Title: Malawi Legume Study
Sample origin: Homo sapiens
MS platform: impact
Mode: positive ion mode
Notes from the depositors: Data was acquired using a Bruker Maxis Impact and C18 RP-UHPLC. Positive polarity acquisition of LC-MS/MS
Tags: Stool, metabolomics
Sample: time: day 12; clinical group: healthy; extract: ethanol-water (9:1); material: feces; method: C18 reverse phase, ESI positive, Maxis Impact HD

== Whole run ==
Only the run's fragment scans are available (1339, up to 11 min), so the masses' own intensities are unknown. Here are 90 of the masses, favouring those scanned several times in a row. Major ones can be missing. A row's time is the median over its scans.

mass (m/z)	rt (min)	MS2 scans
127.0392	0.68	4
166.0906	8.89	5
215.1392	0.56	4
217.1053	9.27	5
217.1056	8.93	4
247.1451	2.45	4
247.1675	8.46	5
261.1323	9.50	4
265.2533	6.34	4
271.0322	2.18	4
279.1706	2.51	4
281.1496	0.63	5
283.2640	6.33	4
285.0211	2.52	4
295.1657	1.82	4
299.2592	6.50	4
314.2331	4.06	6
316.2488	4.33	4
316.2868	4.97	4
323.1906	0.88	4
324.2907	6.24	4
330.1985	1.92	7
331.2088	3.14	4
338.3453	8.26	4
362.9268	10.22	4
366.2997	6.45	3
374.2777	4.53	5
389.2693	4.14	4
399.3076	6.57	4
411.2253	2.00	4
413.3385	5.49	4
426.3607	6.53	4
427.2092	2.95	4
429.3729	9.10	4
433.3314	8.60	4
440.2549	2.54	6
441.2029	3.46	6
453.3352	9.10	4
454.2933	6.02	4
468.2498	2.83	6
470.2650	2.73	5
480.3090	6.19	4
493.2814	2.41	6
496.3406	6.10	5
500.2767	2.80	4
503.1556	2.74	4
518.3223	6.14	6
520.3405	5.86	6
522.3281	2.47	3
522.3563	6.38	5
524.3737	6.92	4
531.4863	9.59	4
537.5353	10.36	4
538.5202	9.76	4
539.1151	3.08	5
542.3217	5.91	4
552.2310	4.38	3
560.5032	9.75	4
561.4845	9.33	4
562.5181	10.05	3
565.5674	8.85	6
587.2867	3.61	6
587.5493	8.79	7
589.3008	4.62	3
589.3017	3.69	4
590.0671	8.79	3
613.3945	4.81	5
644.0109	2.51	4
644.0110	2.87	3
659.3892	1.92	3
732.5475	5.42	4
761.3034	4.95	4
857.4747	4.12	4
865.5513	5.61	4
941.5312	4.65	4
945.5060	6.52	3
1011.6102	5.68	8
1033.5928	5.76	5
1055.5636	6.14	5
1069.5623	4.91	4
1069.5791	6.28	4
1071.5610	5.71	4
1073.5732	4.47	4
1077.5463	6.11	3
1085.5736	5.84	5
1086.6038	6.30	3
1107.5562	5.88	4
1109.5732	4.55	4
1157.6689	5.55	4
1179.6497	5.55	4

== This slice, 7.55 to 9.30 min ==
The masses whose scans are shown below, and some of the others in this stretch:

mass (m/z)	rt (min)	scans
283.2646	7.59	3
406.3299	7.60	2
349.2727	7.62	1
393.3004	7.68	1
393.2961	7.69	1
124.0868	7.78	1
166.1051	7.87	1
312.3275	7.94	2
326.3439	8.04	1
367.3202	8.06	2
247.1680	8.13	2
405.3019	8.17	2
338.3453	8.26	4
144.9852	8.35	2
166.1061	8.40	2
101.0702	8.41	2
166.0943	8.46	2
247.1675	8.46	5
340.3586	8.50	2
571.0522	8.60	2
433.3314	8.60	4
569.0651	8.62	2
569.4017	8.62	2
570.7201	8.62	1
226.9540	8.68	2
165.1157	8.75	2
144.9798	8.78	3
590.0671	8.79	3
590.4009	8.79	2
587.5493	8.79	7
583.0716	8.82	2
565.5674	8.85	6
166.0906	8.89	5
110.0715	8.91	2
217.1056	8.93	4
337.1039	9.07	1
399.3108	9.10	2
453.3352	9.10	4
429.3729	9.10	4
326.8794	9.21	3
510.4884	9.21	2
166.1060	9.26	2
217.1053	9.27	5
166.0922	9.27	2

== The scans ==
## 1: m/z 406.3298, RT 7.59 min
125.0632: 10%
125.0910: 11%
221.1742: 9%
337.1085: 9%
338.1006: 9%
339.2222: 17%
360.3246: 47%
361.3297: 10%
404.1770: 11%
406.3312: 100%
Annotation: Ion formula probably C25H44NO3+. A better scan would help confirm this.

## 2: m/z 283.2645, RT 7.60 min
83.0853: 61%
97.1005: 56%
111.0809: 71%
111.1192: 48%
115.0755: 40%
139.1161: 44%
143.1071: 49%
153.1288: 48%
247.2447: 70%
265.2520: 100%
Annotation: Ion formula C18H35O2+; adduct and structure open.

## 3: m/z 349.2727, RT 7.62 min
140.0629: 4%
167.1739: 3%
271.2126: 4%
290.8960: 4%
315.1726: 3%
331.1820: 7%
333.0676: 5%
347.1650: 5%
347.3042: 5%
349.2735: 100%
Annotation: Ion formula probably C22H37O3+. A better scan would help confirm this.

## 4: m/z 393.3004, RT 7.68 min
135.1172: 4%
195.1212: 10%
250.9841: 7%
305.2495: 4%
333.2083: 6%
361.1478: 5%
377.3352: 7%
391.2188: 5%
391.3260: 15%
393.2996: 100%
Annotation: Ion formula probably C24H41O4+. A better scan would help confirm this.

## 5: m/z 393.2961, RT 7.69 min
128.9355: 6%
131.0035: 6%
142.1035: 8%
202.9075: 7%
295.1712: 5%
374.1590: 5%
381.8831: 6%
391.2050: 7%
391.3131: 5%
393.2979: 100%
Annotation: Ion formula probably C22H42NaO4+. Another ion of the same compound would help confirm this.

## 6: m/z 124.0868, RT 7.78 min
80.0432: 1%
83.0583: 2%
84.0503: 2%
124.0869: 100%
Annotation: Ion formula probably C6H10N3+.

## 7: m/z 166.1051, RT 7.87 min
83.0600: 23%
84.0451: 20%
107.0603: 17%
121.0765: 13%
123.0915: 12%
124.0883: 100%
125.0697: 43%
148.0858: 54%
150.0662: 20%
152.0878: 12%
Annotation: Small ions: 83.0600 C4H7N2+.

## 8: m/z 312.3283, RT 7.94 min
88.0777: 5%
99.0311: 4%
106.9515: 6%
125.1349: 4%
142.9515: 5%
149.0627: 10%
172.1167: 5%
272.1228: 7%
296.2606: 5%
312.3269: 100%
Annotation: Ion formula probably C20H42NO+. A better scan would help confirm this.

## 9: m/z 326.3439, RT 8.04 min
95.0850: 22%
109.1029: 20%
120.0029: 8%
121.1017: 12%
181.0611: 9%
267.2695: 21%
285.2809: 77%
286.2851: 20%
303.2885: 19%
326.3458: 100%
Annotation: Mass differences fit C3H9N to 267.2695. Small ions: 121.1017 C9H13+, 95.0850 C7H11+.

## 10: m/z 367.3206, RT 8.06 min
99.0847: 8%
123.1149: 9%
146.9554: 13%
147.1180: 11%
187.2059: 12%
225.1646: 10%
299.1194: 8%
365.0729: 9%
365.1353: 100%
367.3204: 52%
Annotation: Ion formula probably C23H43O3+. A better scan would help confirm this.

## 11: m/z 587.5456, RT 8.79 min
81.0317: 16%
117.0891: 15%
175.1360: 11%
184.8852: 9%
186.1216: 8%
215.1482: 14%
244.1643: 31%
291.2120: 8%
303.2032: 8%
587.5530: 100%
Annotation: Ion formula probably C36H72N2NaO2+. Another ion of the same compound would help confirm this.

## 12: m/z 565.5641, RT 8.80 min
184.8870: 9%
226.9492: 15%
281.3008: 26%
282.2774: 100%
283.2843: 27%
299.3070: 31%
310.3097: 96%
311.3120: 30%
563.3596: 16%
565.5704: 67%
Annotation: Likely N-[2-(hexadecanoylamino)ethyl]octadecanamide, CCCCCCCCCCCCCCCCCC(=O)NCCNC(=O)CCCCCCCCCCCCCCC or a close isomer (C36H72N2O2, [M+H]+). Confidence 0.74. Likely class: Fatty Acyls. A better scan would help confirm this.
Peak assignments: 282.2774 = C18H36NO+; 299.3070 = C18H39N2O+; 310.3097 = C20H40NO+; 565.5704 = precursor

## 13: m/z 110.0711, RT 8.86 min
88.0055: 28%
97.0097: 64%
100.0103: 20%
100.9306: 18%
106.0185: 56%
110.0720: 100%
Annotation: Ion formula probably C5H8N3+. A better scan would help confirm this.

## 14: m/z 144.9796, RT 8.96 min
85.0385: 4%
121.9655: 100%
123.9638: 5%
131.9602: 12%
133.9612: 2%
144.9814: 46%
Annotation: Reads as inorganic or metal-containing ion. A better scan would help confirm this. Confidence 0.52.

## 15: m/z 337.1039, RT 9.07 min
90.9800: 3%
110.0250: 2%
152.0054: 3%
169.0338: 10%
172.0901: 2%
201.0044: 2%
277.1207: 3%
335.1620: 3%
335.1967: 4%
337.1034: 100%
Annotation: Ion formula probably C18H18NaO5+. A better scan would help confirm this.

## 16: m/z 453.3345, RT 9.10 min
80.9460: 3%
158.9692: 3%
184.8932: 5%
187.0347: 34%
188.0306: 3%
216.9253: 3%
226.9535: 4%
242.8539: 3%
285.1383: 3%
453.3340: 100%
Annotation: Ion formula probably C30H45O3+. A better scan would help confirm this.

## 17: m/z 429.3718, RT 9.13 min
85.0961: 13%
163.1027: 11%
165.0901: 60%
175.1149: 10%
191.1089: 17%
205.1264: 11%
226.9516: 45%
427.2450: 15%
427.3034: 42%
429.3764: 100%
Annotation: Ion formula probably C29H49O2+.

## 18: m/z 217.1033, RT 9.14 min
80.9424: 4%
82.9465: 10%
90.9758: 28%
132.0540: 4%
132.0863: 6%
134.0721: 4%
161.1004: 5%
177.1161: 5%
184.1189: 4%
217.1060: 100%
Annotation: Reads as inorganic or metal-containing ion. A better scan would help confirm this. Confidence 0.72.

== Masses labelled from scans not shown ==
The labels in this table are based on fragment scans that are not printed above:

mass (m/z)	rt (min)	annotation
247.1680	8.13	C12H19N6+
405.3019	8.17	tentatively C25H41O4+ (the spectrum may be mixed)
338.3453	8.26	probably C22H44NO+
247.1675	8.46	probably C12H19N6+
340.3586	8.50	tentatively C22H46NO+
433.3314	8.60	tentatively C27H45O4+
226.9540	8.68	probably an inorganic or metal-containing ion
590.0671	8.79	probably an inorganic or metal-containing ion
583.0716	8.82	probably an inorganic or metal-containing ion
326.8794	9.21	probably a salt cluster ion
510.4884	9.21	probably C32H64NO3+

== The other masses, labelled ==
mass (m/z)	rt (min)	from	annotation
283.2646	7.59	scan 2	probably C18H35O2+
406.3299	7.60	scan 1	tentatively C25H44NO3+
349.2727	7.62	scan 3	tentatively C22H37O3+
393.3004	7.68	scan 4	tentatively C24H41O4+
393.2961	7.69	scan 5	tentatively C22H42NaO4+
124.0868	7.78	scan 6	tentatively C6H10N3+
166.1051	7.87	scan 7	unlabelled
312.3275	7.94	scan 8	tentatively C20H42NO+
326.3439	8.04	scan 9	unlabelled
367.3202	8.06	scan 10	tentatively C23H43O3+
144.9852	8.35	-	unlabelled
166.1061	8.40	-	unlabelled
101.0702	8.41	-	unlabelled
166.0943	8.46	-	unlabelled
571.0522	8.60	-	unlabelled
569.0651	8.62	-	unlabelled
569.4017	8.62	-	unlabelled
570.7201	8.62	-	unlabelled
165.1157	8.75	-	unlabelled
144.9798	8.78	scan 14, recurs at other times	probably an inorganic or metal-containing ion (perhaps background, or a peak's tail)
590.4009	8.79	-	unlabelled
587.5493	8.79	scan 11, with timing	probably [M+Na]+ of the molecule that gives 565.5674 (likely N-[2-(hexadecanoylamino)ethyl]octadecanamide or an isomer), usually a lab contaminant
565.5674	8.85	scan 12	likely N-[2-(hexadecanoylamino)ethyl]octadecanamide or an isomer, C36H72N2O2 [M+H]+, usually a lab contaminant
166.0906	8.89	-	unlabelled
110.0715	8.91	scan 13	tentatively C5H8N3+
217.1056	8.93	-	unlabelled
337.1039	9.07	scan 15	tentatively C18H18NaO5+
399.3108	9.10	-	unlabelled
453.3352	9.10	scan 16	tentatively C30H45O3+
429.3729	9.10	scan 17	tentatively C29H49O2+
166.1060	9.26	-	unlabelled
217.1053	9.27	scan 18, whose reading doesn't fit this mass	unlabelled
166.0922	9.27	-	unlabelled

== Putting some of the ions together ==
- At 8.85 min, 2 masses probably come from one molecule, likely N-[2-(hexadecanoylamino)ethyl]octadecanamide or an isomer (C36H72N2O2), usually a lab contaminant: 565.5674 [M+H]+ and 587.5493 [M+Na]+.